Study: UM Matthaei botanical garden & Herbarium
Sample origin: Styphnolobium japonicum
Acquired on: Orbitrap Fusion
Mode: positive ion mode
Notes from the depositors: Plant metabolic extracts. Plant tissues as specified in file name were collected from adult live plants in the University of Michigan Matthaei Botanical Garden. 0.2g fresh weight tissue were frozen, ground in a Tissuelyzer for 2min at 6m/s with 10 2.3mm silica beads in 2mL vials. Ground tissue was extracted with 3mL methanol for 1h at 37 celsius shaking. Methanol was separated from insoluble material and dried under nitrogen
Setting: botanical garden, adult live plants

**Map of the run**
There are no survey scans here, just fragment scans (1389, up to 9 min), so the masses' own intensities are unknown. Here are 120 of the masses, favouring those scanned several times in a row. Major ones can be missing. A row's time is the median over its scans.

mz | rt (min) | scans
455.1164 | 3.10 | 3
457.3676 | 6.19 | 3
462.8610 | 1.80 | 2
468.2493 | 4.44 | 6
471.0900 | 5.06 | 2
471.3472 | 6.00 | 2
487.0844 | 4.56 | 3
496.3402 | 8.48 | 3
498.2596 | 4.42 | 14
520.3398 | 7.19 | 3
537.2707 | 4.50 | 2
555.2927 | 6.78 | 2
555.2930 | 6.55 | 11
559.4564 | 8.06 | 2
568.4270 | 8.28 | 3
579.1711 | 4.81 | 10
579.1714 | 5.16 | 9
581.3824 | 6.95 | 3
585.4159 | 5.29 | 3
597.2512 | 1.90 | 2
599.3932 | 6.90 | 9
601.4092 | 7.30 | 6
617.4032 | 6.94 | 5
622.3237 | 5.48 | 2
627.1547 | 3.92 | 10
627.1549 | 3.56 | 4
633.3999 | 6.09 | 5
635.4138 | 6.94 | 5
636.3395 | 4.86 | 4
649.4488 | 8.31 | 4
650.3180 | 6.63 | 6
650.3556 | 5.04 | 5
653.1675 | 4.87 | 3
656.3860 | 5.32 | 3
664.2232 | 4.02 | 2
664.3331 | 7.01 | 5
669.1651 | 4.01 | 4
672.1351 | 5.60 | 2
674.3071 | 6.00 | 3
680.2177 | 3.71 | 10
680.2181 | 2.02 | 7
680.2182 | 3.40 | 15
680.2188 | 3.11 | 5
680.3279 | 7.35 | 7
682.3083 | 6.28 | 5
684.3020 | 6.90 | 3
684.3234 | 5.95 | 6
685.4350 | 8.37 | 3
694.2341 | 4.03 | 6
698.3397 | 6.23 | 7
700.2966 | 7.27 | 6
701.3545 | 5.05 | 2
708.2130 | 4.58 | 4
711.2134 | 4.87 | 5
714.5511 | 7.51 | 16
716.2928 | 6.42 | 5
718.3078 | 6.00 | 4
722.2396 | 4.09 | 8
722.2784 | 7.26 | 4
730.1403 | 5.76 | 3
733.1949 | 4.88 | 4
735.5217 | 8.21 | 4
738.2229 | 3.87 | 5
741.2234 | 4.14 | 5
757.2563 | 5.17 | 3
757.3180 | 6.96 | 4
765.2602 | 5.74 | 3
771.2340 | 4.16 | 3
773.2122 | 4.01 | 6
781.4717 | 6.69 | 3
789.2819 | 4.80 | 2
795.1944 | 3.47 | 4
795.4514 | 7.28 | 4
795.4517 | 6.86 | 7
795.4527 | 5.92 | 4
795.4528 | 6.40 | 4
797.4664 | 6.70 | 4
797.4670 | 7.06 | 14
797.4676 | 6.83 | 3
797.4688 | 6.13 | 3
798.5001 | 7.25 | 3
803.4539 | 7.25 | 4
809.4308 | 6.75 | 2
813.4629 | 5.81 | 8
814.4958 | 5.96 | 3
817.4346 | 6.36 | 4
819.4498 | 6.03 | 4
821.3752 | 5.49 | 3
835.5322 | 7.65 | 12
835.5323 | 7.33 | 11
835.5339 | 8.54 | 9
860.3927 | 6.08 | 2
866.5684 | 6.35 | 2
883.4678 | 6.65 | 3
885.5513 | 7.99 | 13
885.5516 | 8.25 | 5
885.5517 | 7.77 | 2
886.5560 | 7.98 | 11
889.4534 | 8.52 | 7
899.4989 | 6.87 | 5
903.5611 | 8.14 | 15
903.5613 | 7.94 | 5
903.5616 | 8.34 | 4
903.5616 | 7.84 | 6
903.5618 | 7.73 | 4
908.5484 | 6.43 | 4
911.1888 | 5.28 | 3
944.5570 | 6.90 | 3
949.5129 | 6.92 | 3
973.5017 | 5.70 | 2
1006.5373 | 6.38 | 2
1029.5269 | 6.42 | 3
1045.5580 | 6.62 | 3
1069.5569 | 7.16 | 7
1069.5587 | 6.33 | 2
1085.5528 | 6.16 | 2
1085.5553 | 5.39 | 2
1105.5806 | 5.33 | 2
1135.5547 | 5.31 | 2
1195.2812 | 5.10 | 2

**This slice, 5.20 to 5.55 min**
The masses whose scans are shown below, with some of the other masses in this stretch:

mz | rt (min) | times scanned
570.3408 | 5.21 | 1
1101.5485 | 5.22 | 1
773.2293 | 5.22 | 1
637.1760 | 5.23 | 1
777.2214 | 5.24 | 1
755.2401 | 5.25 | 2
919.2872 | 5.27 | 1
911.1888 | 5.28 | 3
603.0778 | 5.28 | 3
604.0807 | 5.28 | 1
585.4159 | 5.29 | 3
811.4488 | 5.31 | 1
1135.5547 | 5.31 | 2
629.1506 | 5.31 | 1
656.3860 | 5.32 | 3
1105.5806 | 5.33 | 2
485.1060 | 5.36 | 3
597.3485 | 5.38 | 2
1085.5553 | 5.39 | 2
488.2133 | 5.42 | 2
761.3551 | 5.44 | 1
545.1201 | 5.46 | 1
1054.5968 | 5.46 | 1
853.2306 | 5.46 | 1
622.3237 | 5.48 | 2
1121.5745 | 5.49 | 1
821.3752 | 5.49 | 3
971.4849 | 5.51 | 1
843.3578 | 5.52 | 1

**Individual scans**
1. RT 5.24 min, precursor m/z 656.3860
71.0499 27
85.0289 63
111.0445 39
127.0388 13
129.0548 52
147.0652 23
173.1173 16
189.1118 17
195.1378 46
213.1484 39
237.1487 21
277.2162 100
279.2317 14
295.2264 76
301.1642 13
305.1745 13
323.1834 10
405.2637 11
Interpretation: Ion formula probably C30H58NO14+.
Peaks:
  71.0499 = C4H7O+
  85.0289 = C4H5O2+
  111.0445 = C6H7O2+
  127.0388 = C6H7O3+
  129.0548 = C6H9O3+
  147.0652 = C6H11O4+
  173.1173 = C9H17O3+
  189.1118 = C9H17O4+
  195.1378 = C12H19O2+
  213.1484 = C12H21O3+
  237.1487 = C14H21O3+
  277.2162 = C18H29O2+
  279.2317 = C18H31O2+
  295.2264 = C18H31O3+
  301.1642 = C15H25O6+
  305.1745 = C18H25O4+

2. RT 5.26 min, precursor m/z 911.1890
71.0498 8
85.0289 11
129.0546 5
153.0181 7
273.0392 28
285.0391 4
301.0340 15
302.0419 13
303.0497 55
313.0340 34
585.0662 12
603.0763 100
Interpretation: Likely formula C42H38O23 ([M+H]+, ion C42H39O23+). Class: Flavonoids.
Structure candidates for C42H38O23 [M+H]+, most likely first:
  0.16 CC1OC(OCC2OC(Oc3c(-c4ccc(O)c(O)c4)oc4c(C56OC5(c5ccc(O)c(O)c5)Oc5cc(O)cc(O)c5C6=O)c(O)cc(O)c4c3=O)C(O)C(O)C2O)C(O)C(O)C1O (in silico)
  0.84 other
Peaks:
  71.0498 = C4H7O+
  85.0289 = C4H5O2+
  129.0546 = C6H9O3+
  153.0181 = C7H5O4+
  273.0392 = C14H9O6+
  301.0340 = C15H9O7+
  302.0419 = C15H10O7+•
  303.0497 = C15H11O7+
  313.0340 = C16H9O7+
  585.0662 = C30H17O13+
  603.0763 = C30H19O14+

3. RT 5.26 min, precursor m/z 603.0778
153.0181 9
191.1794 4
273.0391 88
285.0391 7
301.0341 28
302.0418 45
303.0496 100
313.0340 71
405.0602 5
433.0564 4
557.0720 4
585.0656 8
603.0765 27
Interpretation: Ion formula C30H19O14+; adduct and structure open. Class: Flavonoids.
Peaks:
  153.0181 = C7H5O4+
  273.0391 = C14H9O6+
  285.0391 = C15H9O6+
  301.0341 = C15H9O7+
  302.0418 = C15H10O7+•
  303.0496 = C15H11O7+
  313.0340 = C16H9O7+
  405.0602 = C22H13O8+
  585.0656 = C30H17O13+ (loss of H2O)
  603.0765 = C30H19O14+ (precursor)

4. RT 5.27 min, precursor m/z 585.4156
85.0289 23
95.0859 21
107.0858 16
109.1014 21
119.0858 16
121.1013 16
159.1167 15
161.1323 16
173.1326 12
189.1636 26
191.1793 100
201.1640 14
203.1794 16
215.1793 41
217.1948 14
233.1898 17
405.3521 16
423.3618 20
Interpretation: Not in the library, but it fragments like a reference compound (CC(=O)OCC1(C)C(OC(C)=O)CCC2(C)CC3CCC4=C(CC(=O)C5C4(C)CCC(OC(C)=O)C5(C)C)CC3(C)CC21) offset by -13.9793 = +H2 -O. So [M+H]+ of C36H56O6. Suggests a carbonyl reduced to CH2. The scaffold is a hypothesis.
Peaks:
  85.0289 = C4H5O2+
  95.0859 = C7H11+
  107.0858 = C8H11+
  109.1014 = C8H13+
  119.0858 = C9H11+
  121.1013 = C9H13+
  159.1167 = C12H15+
  161.1323 = C12H17+
  173.1326 = C13H17+
  189.1636 = C14H21+
  191.1793 = C14H23+
  201.1640 = C15H21+
  203.1794 = C15H23+
  215.1793 = C16H23+
  217.1948 = C16H25+
  405.3521 = C30H45+
  423.3618 = C30H47O+

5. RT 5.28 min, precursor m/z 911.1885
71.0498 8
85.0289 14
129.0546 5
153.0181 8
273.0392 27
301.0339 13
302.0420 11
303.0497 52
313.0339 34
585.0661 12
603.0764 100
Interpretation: Likely formula C42H38O23 ([M+H]+, ion C42H39O23+). Class: Flavonoids.
Structure candidates for C42H38O23 [M+H]+, most likely first:
  0.16 CC1OC(OCC2OC(Oc3c(-c4ccc(O)c(O)c4)oc4c(C56OC5(c5ccc(O)c(O)c5)Oc5cc(O)cc(O)c5C6=O)c(O)cc(O)c4c3=O)C(O)C(O)C2O)C(O)C(O)C1O (in silico)
  0.84 other
Peaks:
  71.0498 = C4H7O+
  85.0289 = C4H5O2+
  129.0546 = C6H9O3+
  153.0181 = C7H5O4+
  273.0392 = C14H9O6+
  301.0339 = C15H9O7+
  302.0420 = C15H10O7+•
  303.0497 = C15H11O7+
  313.0339 = C16H9O7+
  585.0661 = C30H17O13+
  603.0764 = C30H19O14+

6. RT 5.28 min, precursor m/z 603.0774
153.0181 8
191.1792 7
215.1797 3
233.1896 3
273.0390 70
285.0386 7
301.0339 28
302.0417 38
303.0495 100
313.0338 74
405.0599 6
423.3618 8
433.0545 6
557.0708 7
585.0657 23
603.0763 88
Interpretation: Ion formula C30H19O14+; adduct and structure open. Class: Flavonoids.
Peaks:
  153.0181 = C7H5O4+
  273.0390 = C14H9O6+
  301.0339 = C15H9O7+
  302.0417 = C15H10O7+•
  303.0495 = C15H11O7+
  313.0338 = C16H9O7+
  405.0599 = C22H13O8+
  557.0708 = C29H17O12+ (loss of CH2O2)
  585.0657 = C30H17O13+ (loss of H2O)
  603.0763 = C30H19O14+ (precursor)

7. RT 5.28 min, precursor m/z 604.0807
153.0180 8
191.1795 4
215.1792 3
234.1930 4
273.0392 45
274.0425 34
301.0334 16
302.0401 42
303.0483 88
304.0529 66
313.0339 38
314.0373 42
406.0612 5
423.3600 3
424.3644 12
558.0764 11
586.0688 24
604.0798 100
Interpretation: Likely formula C30H18O14 ([M+H]+, ion C30H19O14+). Class: Flavonoids. The selected precursor is its M+1 isotope peak.

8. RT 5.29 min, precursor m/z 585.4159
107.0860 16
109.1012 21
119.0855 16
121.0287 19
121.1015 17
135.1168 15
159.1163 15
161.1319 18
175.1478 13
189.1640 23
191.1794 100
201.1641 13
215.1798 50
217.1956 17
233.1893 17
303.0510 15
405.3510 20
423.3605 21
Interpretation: Ion formula probably C36H57O6+. A better scan would help confirm this.
Structure candidates for C36H56O6 [M+H]+, most likely first:
  0.09 CC(=O)OC1C(OC(C)=O)C2(C)CCC3(C)C(=CCC4C5(C)CCC(OC(C)=O)C(C)(C)C5CCC43C)C2CC1(C)C
  0.05 C=C(C)C1CCC2(C(=O)O)CCC3(C)C(CCC4C5(C)CCC(OC(=O)CC(C)(C)OC=O)C(C)(C)C5CCC43C)C12
  0.05 CC1=C(O)C(=O)CC(OC2CC(C)(C)CC3C4=CCC5C6(C)CCC(O)C(C)(CO)C6CCC5(C)C4(C)CCC23C)O1
  0.04 CC(=O)OCC1(C)CCC2(COC(C)=O)CCC3(C)C(=CCC4C5(C)CCC(OC(C)=O)C(C)(C)C5CCC43C)C2C1
  0.04 C=C(C)C1CCC2(C(=O)OCOC(C)=O)CCC3(C)C(CCC4C5(C)CCC(OC(=O)CC)C(C)(C)C5CCC43C)C12
  0.73 other
Peaks:
  107.0860 = C8H11+
  109.1012 = C8H13+
  119.0855 = C9H11+
  121.0287 = C7H5O2+
  121.1015 = C9H13+
  135.1168 = C10H15+
  159.1163 = C12H15+
  161.1319 = C12H17+
  175.1478 = C13H19+
  189.1640 = C14H21+
  191.1794 = C14H23+
  201.1641 = C15H21+
  215.1798 = C16H23+
  217.1956 = C16H25+
  405.3510 = C30H45+

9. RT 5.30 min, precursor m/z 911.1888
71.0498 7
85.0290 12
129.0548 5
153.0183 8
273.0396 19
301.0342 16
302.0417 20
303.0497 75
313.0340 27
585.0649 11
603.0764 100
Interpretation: Likely formula C42H38O23 ([M+H]+, ion C42H39O23+). Class: Flavonoids.
Structure candidates for C42H38O23 [M+H]+, most likely first:
  0.16 CC1OC(OCC2OC(Oc3c(-c4ccc(O)c(O)c4)oc4c(C56OC5(c5ccc(O)c(O)c5)Oc5cc(O)cc(O)c5C6=O)c(O)cc(O)c4c3=O)C(O)C(O)C2O)C(O)C(O)C1O (in silico)
  0.84 other
Peaks:
  71.0498 = C4H7O+
  85.0290 = C4H5O2+
  129.0548 = C6H9O3+
  153.0183 = C7H5O4+
  273.0396 = C14H9O6+
  301.0342 = C15H9O7+
  302.0417 = C15H10O7+•
  303.0497 = C15H11O7+
  313.0340 = C16H9O7+
  603.0764 = C30H19O14+

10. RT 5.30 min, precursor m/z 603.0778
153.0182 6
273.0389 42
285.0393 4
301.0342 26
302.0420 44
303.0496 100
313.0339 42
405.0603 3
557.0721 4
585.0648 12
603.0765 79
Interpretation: Tentatively O=C1c2c(O)cc(O)cc2OC2(c3ccc(O)c(O)c3)Oc3ccc(-c4oc5cc(O)cc(O)c5c(=O)c4O)cc3OC12O or a related isomer (C30H18O14, [M+H]+).
Structure candidates for C30H18O14 [M+H]+, most likely first:
  0.27 O=C1c2c(O)cc(O)cc2OC2(c3ccc(O)c(O)c3)Oc3ccc(-c4oc5cc(O)cc(O)c5c(=O)c4O)cc3OC12O
  0.22 O=C1c2c(O)cc(O)cc2OC2(c3ccc(O)c(O)c3)Oc3cc(-c4oc5cc(O)cc(O)c5c(=O)c4O)ccc3OC12O
  0.51 other
Peaks:
  153.0182 = C7H5O4+
  273.0389 = C14H9O6+
  301.0342 = C15H9O7+
  302.0420 = C15H10O7+•
  303.0496 = C15H11O7+
  313.0339 = C16H9O7+
  603.0765 = C30H19O14+ (precursor)

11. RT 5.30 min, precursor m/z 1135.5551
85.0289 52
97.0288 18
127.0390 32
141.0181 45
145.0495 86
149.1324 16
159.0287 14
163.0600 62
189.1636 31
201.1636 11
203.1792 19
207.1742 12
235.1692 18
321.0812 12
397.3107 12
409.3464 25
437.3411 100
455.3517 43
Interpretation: Likely formula C54H86O25 ([M+H]+, ion C54H87O25+).
Peaks:
  85.0289 = C4H5O2+
  97.0288 = C5H5O2+
  127.0390 = C6H7O3+
  141.0181 = C6H5O4+
  145.0495 = C6H9O4+
  149.1324 = C11H17+
  159.0287 = C6H7O5+
  163.0600 = C6H11O5+
  189.1636 = C14H21+
  201.1636 = C15H21+
  203.1792 = C15H23+
  207.1742 = C14H23O+
  235.1692 = C15H23O2+
  321.0812 = C12H17O10+
  397.3107 = C27H41O2+
  409.3464 = C29H45O+
  437.3411 = C30H45O2+
  455.3517 = C30H47O3+

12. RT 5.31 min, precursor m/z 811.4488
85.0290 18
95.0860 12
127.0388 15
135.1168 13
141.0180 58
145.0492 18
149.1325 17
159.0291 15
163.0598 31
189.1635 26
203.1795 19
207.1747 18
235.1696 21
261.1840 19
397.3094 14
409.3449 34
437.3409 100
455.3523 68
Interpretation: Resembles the [M+H]+ spectrum of (3beta,5xi,9xi)-3-{[2-O-(beta-D-Glucopyranosyl)-beta-D-glucopyranosyl]oxy}-23-hydroxyolean-12-en-28-oic acid (CC1(C)CCC2(C(=O)O)CCC3(C)C(=CCC4C5(C)CCC(OC6OC(CO)C(O)C(O)C6OC6OC(CO)C(O)C(O)C6O)C(C)(CO)C5CCC43C)C2C1, m/z 797.4682); the precursor differs by +O -H2. Ion C42H67O15+, neutral C42H66O15. The scaffold is a hypothesis.
Peaks:
  85.0290 = C4H5O2+
  95.0860 = C7H11+
  127.0388 = C6H7O3+
  135.1168 = C10H15+
  141.0180 = C6H5O4+
  145.0492 = C6H9O4+
  149.1325 = C11H17+
  159.0291 = C6H7O5+
  163.0598 = C6H11O5+
  189.1635 = C14H21+
  203.1795 = C15H23+
  207.1747 = C14H23O+
  235.1696 = C15H23O2+
  397.3094 = C27H41O2+
  437.3409 = C30H45O2+
  455.3523 = C30H47O3+

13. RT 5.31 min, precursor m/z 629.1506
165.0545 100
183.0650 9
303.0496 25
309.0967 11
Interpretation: Ion formula probably C30H29O15+.
Peaks:
  165.0545 = C9H9O3+
  183.0650 = C9H11O4+
  303.0496 = C15H11O7+
  309.0967 = C15H17O7+

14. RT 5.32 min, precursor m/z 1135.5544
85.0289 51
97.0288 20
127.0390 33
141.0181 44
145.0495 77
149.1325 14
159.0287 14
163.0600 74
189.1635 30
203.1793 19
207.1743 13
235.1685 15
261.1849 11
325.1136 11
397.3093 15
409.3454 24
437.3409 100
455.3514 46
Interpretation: Likely formula C54H86O25 ([M+H]+, ion C54H87O25+). Class: Prenol lipids.
Peaks:
  85.0289 = C4H5O2+
  97.0288 = C5H5O2+
  127.0390 = C6H7O3+
  141.0181 = C6H5O4+
  145.0495 = C6H9O4+
  149.1325 = C11H17+
  159.0287 = C6H7O5+
  163.0600 = C6H11O5+
  189.1635 = C14H21+
  203.1793 = C15H23+
  207.1743 = C14H23O+
  261.1849 = C17H25O2+
  325.1136 = C12H21O10+
  437.3409 = C30H45O2+
  455.3514 = C30H47O3+

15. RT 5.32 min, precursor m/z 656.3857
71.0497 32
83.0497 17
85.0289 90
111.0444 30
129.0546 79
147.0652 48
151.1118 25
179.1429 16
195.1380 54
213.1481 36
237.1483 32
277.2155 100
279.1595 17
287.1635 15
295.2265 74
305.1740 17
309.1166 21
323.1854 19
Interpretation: Ion formula probably C30H58NO14+.
Peaks:
  71.0497 = C4H7O+
  83.0497 = C5H7O+
  85.0289 = C4H5O2+
  111.0444 = C6H7O2+
  129.0546 = C6H9O3+
  147.0652 = C6H11O4+
  151.1118 = C10H15O+
  179.1429 = C12H19O+
  195.1380 = C12H19O2+
  213.1481 = C12H21O3+
  237.1483 = C14H21O3+
  279.1595 = C16H23O4+
  295.2265 = C18H31O3+
  309.1166 = C22H15NO+•
  323.1854 = C18H27O5+

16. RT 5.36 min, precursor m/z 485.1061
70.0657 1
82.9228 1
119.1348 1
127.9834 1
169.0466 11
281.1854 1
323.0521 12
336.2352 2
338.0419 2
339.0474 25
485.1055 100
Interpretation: Likely formula C22H22O11 ([M+Na]+, ion C22H22NaO11+). A better scan would help confirm this.
Structure candidates for C22H22O11 [M+Na]+, most likely first:
  0.19 Tectoridin, COc1c(OC2OC(CO)C(O)C(O)C2O)cc2occ(-c3ccc(O)cc3)c(=O)c2c1O
  0.08 Homoplantaginin, COc1c(OC2OC(CO)C(O)C(O)C2O)cc2oc(-c3ccc(O)cc3)cc(=O)c2c1O
  0.03 COc1cc(OC2OC(CO)C(O)C(O)C2O)c2c(=O)c(O)c(-c3ccc(O)cc3)oc2c1
  0.70 other
Peaks:
  169.0466 = C6H10NaO4+
  323.0521 = C16H12NaO6+
  339.0474 = C16H12NaO7+
  485.1055 = C22H22NaO11+ (precursor)

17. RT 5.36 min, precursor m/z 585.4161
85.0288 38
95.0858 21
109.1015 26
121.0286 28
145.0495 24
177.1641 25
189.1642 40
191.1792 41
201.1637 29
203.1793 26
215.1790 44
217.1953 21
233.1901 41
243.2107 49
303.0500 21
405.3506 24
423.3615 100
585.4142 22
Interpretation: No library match. Formula: undetermined. Low-mass fragments fit 109.1015 C8H13+, 95.0858 C7H11+, 85.0288 C4H5O2+.

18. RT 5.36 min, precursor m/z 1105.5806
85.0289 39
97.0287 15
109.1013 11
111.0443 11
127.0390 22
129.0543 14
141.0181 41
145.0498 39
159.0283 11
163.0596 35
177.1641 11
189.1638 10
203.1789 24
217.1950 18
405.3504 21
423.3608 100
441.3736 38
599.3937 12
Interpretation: Ion formula C54H89O23+; adduct and structure open.
Peaks:
  85.0289 = C4H5O2+
  97.0287 = C5H5O2+
  109.1013 = C8H13+
  111.0443 = C6H7O2+
  127.0390 = C6H7O3+
  129.0543 = C6H9O3+
  141.0181 = C6H5O4+
  145.0498 = C6H9O4+
  159.0283 = C6H7O5+
  163.0596 = C6H11O5+
  177.1641 = C13H21+
  189.1638 = C14H21+
  203.1789 = C15H23+
  217.1950 = C16H25+
  441.3736 = C30H49O2+

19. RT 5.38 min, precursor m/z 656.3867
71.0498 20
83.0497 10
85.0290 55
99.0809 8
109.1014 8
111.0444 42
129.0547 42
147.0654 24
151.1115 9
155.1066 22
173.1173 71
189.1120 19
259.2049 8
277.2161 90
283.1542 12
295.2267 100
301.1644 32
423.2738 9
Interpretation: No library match. Formula: undetermined. Low-mass fragments fit 129.0547 C6H9O3+, 111.0444 C6H7O2+, 109.1014 C8H13+, 99.0809 C6H11O+, 85.0290 C4H5O2+, 83.0497 C5H7O+, 71.0498 C4H7O+.

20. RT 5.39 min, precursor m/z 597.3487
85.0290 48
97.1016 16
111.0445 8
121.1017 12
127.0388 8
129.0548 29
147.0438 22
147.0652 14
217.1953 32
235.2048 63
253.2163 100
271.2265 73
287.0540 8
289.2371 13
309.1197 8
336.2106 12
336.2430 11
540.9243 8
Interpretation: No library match. Ranked ion formulas (unconfirmed): C29H49N4O9+, score 0.12. Low-mass fragments fit 129.0548 C6H9O3+, 121.1017 C9H13+, 111.0445 C6H7O2+, 97.1016 C7H13+, 85.0290 C4H5O2+.

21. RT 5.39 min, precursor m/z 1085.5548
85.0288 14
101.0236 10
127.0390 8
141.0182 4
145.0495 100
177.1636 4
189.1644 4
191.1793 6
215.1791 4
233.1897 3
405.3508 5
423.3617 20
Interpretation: Tentatively CC1=C(O)C(=O)CC(OC2CC(C)(C)CC3C4=CCC5C6(C)CCC(OC7OC(C(=O)O)C(O)C(O)C7OC7OC(CO)C(O)C(O)C7OC7OC(CO)C(O)C(O)C7O)C(C)(CO)C6CCC5(C)C4(C)CCC23C)O1 or a related isomer (C54H84O22, [M+H]+).
Peaks:
  85.0288 = C4H5O2+
  101.0236 = C4H5O3+
  127.0390 = C6H7O3+
  145.0495 = C6H9O4+
  191.1793 = C14H23+
  215.1791 = C16H23+
  423.3617 = C30H47O+

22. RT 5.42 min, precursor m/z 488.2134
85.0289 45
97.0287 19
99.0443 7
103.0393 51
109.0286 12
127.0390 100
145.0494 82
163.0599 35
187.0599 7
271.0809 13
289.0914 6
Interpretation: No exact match. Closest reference: 2-(hydroxymethyl)-6-[[3,4,5-trihydroxy-6-(4-prop-2-enylphenoxy)oxan-2-yl]methoxy]oxane-3,4,5-triol, C=CCc1ccc(OC2OC(COC3OC(CO)C(O)C(O)C3O)C(O)C(O)C2O)cc1 ([M+NH4]+ 476.2126), shifted by +12.0000 (+C). That gives C22H30O11 ([M+NH4]+). The link is tentative.
Peaks:
  85.0289 = C4H5O2+
  97.0287 = C5H5O2+
  99.0443 = C5H7O2+
  103.0393 = C4H7O3+
  109.0286 = C6H5O2+
  127.0390 = C6H7O3+
  145.0494 = C6H9O4+
  163.0599 = C6H11O5+
  271.0809 = C12H15O7+
  289.0914 = C12H17O8+

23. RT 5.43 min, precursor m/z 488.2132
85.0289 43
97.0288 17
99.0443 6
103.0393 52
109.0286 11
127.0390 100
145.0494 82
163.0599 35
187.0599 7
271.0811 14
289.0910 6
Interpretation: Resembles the [M+NH4]+ spectrum of 2-(hydroxymethyl)-6-[[3,4,5-trihydroxy-6-(4-prop-2-enylphenoxy)oxan-2-yl]methoxy]oxane-3,4,5-triol (C=CCc1ccc(OC2OC(COC3OC(CO)C(O)C(O)C3O)C(O)C(O)C2O)cc1, m/z 476.2126); the precursor differs by +C. So [M+NH4]+ of C22H30O11. The scaffold is a hypothesis.
Peaks:
  85.0289 = C4H5O2+
  97.0288 = C5H5O2+
  99.0443 = C5H7O2+
  103.0393 = C4H7O3+
  109.0286 = C6H5O2+
  127.0390 = C6H7O3+
  145.0494 = C6H9O4+
  163.0599 = C6H11O5+
  271.0811 = C12H15O7+

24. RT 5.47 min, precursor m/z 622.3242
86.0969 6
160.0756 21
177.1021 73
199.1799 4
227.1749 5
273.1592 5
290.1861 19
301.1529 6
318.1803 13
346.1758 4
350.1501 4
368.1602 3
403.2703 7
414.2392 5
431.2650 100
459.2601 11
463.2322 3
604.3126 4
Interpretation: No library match. Formula: undetermined. Low-mass fragments fit 86.0969 C5H12N+.

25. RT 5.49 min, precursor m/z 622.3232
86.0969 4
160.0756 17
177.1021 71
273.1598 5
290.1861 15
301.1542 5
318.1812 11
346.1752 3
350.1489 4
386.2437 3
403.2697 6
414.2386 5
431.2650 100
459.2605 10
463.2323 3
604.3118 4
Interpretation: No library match. Formula: undetermined.

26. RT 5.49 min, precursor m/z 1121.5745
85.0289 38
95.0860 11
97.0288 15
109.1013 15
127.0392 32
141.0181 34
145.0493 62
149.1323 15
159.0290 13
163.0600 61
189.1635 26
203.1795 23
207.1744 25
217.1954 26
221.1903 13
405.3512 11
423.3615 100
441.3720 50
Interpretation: Likely formula C54H88O24 ([M+H]+, ion C54H89O24+). Class: Prenol lipids.
Peaks:
  85.0289 = C4H5O2+
  95.0860 = C7H11+
  97.0288 = C5H5O2+
  109.1013 = C8H13+
  127.0392 = C6H7O3+
  141.0181 = C6H5O4+
  145.0493 = C6H9O4+
  149.1323 = C11H17+
  159.0290 = C6H7O5+
  163.0600 = C6H11O5+
  189.1635 = C14H21+
  203.1795 = C15H23+
  207.1744 = C14H23O+
  217.1954 = C16H25+
  221.1903 = C15H25O+
  405.3512 = C30H45+
  423.3615 = C30H47O+
  441.3720 = C30H49O2+

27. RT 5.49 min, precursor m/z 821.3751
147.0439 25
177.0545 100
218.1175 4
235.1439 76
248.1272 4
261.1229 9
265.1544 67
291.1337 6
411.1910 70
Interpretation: Ion formula probably C46H53N4O10+.
Peaks:
  147.0439 = C9H7O2+
  177.0545 = C10H9O3+
  218.1175 = C13H16NO2+
  235.1439 = C13H19N2O2+
  261.1229 = C14H17N2O3+
  265.1544 = C14H21N2O3+
  291.1337 = C15H19N2O4+
  411.1910 = C23H27N2O5+

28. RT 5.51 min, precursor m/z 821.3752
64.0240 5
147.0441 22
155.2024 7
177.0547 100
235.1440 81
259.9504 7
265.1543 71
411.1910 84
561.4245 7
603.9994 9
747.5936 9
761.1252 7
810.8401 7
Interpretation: Ion formula probably C46H53N4O10+.
Peaks:
  147.0441 = C9H7O2+
  177.0547 = C10H9O3+
  235.1440 = C13H19N2O2+
  265.1543 = C14H21N2O3+
  411.1910 = C23H27N2O5+

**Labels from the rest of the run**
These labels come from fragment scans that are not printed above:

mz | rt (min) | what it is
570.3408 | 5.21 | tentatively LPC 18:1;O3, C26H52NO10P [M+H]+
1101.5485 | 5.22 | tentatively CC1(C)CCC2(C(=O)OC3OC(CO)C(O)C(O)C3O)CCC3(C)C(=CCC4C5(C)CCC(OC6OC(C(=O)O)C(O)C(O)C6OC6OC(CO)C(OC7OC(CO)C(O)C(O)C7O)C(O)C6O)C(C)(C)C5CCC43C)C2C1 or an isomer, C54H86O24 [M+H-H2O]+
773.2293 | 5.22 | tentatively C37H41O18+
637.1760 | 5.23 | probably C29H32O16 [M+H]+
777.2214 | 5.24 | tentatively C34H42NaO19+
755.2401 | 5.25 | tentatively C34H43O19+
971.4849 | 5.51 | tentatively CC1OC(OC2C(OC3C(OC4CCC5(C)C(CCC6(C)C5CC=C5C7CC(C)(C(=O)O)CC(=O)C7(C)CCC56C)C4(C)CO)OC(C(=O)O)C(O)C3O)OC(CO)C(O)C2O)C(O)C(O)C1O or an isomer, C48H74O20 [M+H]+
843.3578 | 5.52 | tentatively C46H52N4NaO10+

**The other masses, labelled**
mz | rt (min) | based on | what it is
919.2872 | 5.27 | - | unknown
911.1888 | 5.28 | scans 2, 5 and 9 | probably C42H38O23 [M+H]+
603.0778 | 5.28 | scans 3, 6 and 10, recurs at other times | tentatively O=C1c2c(O)cc(O)cc2OC2(c3ccc(O)c(O)c3)Oc3ccc(-c4oc5cc(O)cc(O)c5c(=O)c4O)cc3OC12O or an isomer, C30H18O14 [M+H]+ (perhaps background, or a peak's tail)
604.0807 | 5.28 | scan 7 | perhaps an isotope peak of C30H19O14+
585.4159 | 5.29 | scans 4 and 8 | probably C36H56O6 [M+H]+
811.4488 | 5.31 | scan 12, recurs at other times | probably C42H66O15 [M+H]+ (perhaps background, or a peak's tail)
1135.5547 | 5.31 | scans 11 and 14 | probably C54H86O25 [M+H]+
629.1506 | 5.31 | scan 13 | tentatively C30H29O15+
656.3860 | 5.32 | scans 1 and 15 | tentatively C30H58NO14+
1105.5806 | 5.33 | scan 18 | C54H89O23+
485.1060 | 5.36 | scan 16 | probably C22H22O11 [M+Na]+
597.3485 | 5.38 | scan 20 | unknown
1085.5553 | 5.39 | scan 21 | tentatively CC1=C(O)C(=O)CC(OC2CC(C)(C)CC3C4=CCC5C6(C)CCC(OC7OC(C(=O)O)C(O)C(O)C7OC7OC(CO)C(O)C(O)C7OC7OC(CO)C(O)C(O)C7O)C(C)(CO)C6CCC5(C)C4(C)CCC23C)O1 or an isomer, C54H84O22 [M+H]+
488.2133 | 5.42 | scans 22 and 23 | probably C22H30O11 [M+NH4]+
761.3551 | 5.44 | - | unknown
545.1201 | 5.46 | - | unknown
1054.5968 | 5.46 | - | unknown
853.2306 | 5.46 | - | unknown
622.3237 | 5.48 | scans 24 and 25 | unknown
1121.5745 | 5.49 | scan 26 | probably C54H88O24 [M+H]+
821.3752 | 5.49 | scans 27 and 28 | tentatively C46H53N4O10+